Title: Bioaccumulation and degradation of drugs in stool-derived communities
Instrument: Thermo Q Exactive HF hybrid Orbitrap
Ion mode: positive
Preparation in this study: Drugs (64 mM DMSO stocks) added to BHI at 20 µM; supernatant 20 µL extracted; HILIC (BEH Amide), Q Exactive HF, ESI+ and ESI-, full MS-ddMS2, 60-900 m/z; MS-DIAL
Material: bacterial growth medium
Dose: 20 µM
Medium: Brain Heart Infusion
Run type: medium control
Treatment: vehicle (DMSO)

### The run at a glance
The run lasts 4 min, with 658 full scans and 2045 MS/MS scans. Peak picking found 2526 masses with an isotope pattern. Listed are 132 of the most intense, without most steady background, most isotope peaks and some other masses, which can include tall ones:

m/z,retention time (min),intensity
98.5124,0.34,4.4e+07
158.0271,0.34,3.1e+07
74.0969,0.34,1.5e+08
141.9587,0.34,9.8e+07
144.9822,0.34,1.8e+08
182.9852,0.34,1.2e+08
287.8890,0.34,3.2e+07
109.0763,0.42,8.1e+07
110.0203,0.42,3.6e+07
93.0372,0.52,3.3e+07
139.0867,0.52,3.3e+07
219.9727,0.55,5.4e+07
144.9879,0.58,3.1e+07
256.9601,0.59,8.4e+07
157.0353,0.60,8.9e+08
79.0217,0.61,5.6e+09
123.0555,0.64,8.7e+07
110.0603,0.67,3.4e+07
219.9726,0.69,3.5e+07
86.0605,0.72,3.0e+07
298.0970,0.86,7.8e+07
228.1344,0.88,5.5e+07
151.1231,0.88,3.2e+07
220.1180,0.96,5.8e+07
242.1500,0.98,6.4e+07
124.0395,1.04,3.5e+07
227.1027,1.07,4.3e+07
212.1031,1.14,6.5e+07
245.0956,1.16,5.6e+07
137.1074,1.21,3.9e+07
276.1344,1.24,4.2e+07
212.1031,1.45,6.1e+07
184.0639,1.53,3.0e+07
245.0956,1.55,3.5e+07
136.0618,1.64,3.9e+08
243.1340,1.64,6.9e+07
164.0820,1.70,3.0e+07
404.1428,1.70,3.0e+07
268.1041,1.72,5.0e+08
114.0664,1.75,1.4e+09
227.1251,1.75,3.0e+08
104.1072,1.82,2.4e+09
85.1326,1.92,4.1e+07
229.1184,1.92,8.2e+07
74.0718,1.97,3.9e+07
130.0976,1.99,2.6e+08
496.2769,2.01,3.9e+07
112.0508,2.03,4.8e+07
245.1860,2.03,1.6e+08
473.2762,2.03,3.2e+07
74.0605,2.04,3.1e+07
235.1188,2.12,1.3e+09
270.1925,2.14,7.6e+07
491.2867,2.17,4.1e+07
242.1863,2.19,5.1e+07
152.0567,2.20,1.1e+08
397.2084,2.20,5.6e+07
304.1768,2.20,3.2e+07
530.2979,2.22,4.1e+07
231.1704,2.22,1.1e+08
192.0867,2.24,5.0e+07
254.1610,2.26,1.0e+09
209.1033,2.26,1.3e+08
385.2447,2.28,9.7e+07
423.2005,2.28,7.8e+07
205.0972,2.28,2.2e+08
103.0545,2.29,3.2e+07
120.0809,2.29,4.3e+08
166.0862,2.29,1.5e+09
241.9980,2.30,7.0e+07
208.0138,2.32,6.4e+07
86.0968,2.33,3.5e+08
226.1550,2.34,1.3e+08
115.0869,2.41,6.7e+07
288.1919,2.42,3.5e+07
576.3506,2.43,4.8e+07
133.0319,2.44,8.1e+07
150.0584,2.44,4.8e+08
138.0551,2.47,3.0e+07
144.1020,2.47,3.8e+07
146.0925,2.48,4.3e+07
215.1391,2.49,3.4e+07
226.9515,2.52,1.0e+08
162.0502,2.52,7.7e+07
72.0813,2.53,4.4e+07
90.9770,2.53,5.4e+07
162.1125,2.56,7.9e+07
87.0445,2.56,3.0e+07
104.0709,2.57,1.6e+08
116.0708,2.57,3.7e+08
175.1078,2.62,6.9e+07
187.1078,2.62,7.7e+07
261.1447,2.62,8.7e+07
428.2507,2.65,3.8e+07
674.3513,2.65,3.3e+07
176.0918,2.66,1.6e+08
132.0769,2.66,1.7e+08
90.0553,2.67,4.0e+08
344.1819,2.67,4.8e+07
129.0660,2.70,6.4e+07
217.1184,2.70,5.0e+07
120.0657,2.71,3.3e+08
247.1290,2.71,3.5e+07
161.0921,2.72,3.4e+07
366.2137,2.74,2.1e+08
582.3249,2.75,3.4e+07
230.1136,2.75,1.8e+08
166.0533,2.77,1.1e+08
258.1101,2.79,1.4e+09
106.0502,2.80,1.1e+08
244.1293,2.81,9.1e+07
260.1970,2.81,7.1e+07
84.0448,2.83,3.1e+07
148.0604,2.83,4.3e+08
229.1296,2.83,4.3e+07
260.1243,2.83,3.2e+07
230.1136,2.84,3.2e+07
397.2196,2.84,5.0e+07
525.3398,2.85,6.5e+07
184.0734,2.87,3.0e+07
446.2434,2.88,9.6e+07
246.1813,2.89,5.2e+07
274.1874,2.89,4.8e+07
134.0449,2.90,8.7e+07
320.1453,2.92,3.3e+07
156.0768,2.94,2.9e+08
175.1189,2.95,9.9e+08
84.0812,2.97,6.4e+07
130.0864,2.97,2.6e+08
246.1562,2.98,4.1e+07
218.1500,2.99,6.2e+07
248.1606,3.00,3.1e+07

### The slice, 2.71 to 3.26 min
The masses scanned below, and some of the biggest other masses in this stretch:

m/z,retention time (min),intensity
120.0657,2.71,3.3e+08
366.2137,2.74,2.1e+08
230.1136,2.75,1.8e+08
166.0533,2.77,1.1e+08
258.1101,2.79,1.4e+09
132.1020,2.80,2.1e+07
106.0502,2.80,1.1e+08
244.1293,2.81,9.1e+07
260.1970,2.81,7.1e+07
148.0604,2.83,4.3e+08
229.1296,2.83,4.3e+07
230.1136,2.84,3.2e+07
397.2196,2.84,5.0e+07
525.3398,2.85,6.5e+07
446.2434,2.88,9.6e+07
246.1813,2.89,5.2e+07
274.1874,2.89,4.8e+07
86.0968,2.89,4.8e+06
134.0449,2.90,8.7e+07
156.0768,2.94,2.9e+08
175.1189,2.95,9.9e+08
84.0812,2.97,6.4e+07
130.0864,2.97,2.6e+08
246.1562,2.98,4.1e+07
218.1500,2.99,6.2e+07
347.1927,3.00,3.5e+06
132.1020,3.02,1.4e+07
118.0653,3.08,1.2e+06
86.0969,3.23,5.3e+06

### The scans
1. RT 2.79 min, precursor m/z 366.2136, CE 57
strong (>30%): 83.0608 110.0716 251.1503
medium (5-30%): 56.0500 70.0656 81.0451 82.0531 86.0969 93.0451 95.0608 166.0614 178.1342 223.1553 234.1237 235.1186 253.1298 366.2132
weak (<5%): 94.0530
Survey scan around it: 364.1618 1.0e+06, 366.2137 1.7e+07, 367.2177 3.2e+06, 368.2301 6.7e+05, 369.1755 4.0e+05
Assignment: Tentatively CC(C)CC(N)C(=O)NC(Cc1cnc[nH]1)C(=O)N1CCCC1C(=O)O or a related isomer (C17H27N5O4, [M+H]+). Confidence 0.52.
Peak assignments:
  56.0500 C3H6N+
  70.0656 C4H8N+
  81.0451 C4H5N2+
  83.0608 C4H7N2+
  86.0969 C5H12N+
  93.0451 C5H5N2+
  95.0608 C5H7N2+
  110.0716 C5H8N3+
  166.0614 C7H8N3O2+
  178.1342 C10H16N3+ (C7H12N2O4 lost)
  223.1553 C11H19N4O+ (C6H9NO3 lost)
  234.1237 C12H16N3O2+ (C5H12N2O2 lost)
  251.1503 C12H19N4O2+ (C5H9NO2 lost)
  253.1298 C11H17N4O3+ (C6H11NO lost)
  366.2132 C17H28N5O4+ precursor
Candidates for C17H27N5O4 [M+H]+, with the chance of each:
  CC(C)CC(N)C(=O)NC(Cc1cnc[nH]1)C(=O)N1CCCC1C(=O)O 0.39
  CCC(C)C(N)C(=O)NC(Cc1cnc[nH]1)C(=O)N1CCCC1C(=O)O 0.17
  other 0.44

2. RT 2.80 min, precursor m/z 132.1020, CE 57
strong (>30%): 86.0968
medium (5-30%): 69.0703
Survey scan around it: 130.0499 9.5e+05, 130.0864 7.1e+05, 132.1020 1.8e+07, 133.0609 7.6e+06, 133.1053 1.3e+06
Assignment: Ion C6H14NO2+, likely [M+H]+ of C6H13NO2; structure open. Confidence 0.77. Class: Carboxylic acids and derivatives.
Peak assignments:
  69.0703 C5H9+ (CH5NO2 lost)
  86.0968 C5H12N+ (CH2O2 lost)
Candidates for C6H13NO2 [M+H]+, with the chance of each:
  Leucine, CC(C)CC(N)C(=O)O 0.34
  Isoleucine, CCC(C)C(N)C(=O)O 0.10
  Norleucine, CCCCC(N)C(=O)O 0.04
  other 0.52

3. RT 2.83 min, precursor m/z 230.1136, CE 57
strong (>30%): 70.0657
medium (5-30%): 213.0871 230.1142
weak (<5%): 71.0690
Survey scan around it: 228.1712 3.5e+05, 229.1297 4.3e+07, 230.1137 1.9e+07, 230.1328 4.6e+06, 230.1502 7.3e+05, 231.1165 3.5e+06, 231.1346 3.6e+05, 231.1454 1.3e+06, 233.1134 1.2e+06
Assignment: Tentatively prolylasparagine, NC(=O)CC(NC(=O)C1CCCN1)C(=O)O or a related isomer (C9H15N3O4, [M+H]+). Confidence 0.69. Class: Peptidomimetics.
Peak assignments:
  70.0657 C4H8N+ (C5H8N2O4 lost)
  213.0871 C9H13N2O4+ (NH3 lost)
  230.1142 C9H16N3O4+ precursor

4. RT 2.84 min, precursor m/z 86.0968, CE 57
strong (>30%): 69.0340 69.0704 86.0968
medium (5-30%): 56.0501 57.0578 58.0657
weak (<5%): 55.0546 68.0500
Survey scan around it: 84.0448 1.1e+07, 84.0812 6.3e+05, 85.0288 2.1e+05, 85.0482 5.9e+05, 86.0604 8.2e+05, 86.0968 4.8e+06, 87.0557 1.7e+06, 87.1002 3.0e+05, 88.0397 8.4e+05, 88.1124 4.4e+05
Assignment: Ion C5H12N+, likely [M+H]+ of C5H11N; structure open. Confidence 0.79.
Peak assignments:
  55.0546 C4H7+ (CH5N lost)
  56.0501 C3H6N+ (C2H6 lost)
  58.0657 C3H8N+ (C2H4 lost)
  69.0704 C5H9+ (NH3 lost)
  86.0968 C5H12N+ precursor
Candidates for C5H11N [M+H]+, with the chance of each:
  pentan-2-imine, CCCC(C)=N 0.15
  Piperidine, C1CCNCC1 0.10
  other 0.75

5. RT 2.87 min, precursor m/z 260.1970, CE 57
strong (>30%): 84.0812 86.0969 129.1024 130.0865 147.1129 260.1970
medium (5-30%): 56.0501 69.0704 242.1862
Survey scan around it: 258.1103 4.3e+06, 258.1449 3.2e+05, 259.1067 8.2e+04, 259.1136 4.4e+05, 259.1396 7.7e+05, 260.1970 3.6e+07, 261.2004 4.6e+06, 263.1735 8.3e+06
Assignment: Tentatively H-Lys-Leu-OH, CC(C)CC(NC(=O)C(N)CCCCN)C(=O)O or a related isomer (C12H25N3O3, [M+H]+). Confidence 0.56.
Peak assignments:
  56.0501 C3H6N+
  69.0704 C5H9+ (C7H17N3O3 lost)
  84.0812 C5H10N+ (C7H16N2O3 lost)
  86.0969 C5H12N+ (C7H14N2O3 lost)
  129.1024 C6H13N2O+ (C6H13NO2 lost)
  130.0865 C6H12NO2+ (C6H14N2O lost)
  147.1129 C6H15N2O2+ (C6H11NO lost)
  242.1862 C12H24N3O2+ (H2O lost)
  260.1970 C12H26N3O3+ precursor

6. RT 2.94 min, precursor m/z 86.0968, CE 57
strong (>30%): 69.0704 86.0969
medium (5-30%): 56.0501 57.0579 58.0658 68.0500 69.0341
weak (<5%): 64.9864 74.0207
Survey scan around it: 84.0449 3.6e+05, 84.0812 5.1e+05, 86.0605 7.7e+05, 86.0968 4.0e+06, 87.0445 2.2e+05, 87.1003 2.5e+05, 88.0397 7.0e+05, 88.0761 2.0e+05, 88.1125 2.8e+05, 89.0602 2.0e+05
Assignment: Ion C5H12N+, likely [M+H]+ of C5H11N; structure open. Confidence 0.79.
Peak assignments:
  56.0501 C3H6N+ (C2H6 lost)
  58.0658 C3H8N+ (C2H4 lost)
  69.0704 C5H9+ (NH3 lost)
  86.0969 C5H12N+ precursor
Candidates for C5H11N [M+H]+, with the chance of each:
  pentan-2-imine, CCCC(C)=N 0.15
  Piperidine, C1CCNCC1 0.10
  other 0.75

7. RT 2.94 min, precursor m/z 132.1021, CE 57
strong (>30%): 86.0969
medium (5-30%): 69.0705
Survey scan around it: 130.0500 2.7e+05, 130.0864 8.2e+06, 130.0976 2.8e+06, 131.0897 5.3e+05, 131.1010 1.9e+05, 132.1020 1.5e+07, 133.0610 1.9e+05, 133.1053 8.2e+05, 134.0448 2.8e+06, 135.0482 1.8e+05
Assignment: Ion C6H14NO2+, likely [M+H]+ of C6H13NO2; structure open. Confidence 0.77. Class: Carboxylic acids and derivatives.
Peak assignments:
  69.0705 C5H9+ (CH5NO2 lost)
  86.0969 C5H12N+ (CH2O2 lost)

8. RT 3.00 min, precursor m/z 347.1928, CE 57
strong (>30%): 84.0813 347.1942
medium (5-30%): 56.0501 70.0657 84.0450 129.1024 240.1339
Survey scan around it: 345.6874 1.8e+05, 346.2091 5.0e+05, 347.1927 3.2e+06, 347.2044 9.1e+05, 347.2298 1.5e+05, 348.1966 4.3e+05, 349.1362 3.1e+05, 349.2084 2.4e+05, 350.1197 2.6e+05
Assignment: Ion C14H27N4O6+, likely [M+H]+ of C14H26N4O6; structure open. Confidence 0.98.
Peak assignments:
  56.0501 C3H6N+
  70.0657 C4H8N+
  84.0450 C4H6NO+
  84.0813 C5H10N+
  129.1024 C6H13N2O+
  347.1942 C14H27N4O6+ precursor
Candidates for C14H26N4O6 [M+H]+, with the chance of each:
  Lys-Glu-Ala, CC(NC(=O)C(CCC(=O)O)NC(=O)C(N)CCCCN)C(=O)O 0.27
  Glu-Lys-Ala, CC(NC(=O)C(CCCCN)NC(=O)C(N)CCC(=O)O)C(=O)O 0.06
  other 0.67

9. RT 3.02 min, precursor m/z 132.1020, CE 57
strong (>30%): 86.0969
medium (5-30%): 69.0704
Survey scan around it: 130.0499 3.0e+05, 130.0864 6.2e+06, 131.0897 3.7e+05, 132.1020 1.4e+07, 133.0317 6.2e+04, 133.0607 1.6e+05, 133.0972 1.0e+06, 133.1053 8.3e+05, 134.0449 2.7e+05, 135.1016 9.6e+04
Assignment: Tentatively Isoleucine, CCC(C)C(N)C(=O)O or a related isomer (C6H13NO2, [M+H]+). Confidence 0.53. Class: Carboxylic acids and derivatives.
Peak assignments:
  69.0704 C5H9+ (CH5NO2 lost)
  86.0969 C5H12N+ (CH2O2 lost)

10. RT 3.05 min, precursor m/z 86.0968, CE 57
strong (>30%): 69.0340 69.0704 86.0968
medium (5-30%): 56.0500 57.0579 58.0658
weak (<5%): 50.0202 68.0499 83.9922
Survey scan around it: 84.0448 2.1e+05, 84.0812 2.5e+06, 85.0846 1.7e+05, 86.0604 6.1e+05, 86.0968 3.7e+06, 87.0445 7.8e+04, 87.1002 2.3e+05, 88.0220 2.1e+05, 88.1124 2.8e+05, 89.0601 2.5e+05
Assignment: Ion C5H12N+, likely [M+H]+ of C5H11N; structure open. Confidence 0.79.
Peak assignments:
  56.0500 C3H6N+ (C2H6 lost)
  58.0658 C3H8N+ (C2H4 lost)
  69.0704 C5H9+ (NH3 lost)
  86.0968 C5H12N+ precursor
Candidates for C5H11N [M+H]+, with the chance of each:
  pentan-2-imine, CCCC(C)=N 0.15
  Piperidine, C1CCNCC1 0.10
  other 0.75

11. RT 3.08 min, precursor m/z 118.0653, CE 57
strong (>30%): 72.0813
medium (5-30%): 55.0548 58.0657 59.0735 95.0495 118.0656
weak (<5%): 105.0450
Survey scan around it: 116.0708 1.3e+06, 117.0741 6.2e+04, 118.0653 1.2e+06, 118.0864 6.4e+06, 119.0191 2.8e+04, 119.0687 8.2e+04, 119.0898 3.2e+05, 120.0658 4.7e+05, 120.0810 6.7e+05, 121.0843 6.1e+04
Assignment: Composition C8H8N+; not identified further. Some main peaks are unassigned, so the spectrum may be mixed. The spectrum may be mixed.

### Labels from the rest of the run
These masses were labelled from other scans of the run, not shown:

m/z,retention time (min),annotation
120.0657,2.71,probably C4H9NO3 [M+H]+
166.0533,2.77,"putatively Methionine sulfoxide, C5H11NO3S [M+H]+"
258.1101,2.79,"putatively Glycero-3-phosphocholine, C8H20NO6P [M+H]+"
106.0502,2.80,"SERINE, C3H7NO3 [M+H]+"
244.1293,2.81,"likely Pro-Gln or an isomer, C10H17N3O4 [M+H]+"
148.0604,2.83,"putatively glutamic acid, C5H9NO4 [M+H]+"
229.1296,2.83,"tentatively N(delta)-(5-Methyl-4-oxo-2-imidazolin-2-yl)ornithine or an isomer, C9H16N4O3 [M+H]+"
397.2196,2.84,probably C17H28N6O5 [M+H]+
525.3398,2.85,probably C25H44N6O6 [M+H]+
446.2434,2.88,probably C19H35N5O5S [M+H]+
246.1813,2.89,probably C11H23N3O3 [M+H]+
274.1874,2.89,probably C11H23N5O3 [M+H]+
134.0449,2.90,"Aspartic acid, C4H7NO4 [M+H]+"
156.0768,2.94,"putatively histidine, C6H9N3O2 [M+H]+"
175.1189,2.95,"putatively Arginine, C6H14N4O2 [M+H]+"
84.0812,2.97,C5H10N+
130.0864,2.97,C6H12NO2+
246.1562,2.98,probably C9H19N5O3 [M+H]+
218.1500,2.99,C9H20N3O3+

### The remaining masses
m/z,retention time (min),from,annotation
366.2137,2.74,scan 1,"tentatively CC(C)CC(N)C(=O)NC(Cc1cnc[nH]1)C(=O)N1CCCC1C(=O)O or an isomer, C17H27N5O4 [M+H]+"
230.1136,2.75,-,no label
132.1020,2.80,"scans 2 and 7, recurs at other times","probably C6H13NO2 [M+H]+ (perhaps background, or a peak's tail)"
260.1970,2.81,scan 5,"tentatively H-Lys-Leu-OH or an isomer, C12H25N3O3 [M+H]+"
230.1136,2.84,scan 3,"tentatively prolylasparagine or an isomer, C9H15N3O4 [M+H]+"
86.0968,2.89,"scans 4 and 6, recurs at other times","probably C5H11N [M+H]+ (perhaps background, or a peak's tail)"
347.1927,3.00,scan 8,probably C14H26N4O6 [M+H]+
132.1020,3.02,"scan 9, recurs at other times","tentatively Isoleucine or an isomer, C6H13NO2 [M+H]+ (perhaps background, or a peak's tail)"
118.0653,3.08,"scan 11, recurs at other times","probably C8H8N+ (the spectrum may be mixed) (perhaps background, or a peak's tail)"
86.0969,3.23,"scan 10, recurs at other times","probably C5H11N [M+H]+ (perhaps background, or a peak's tail)"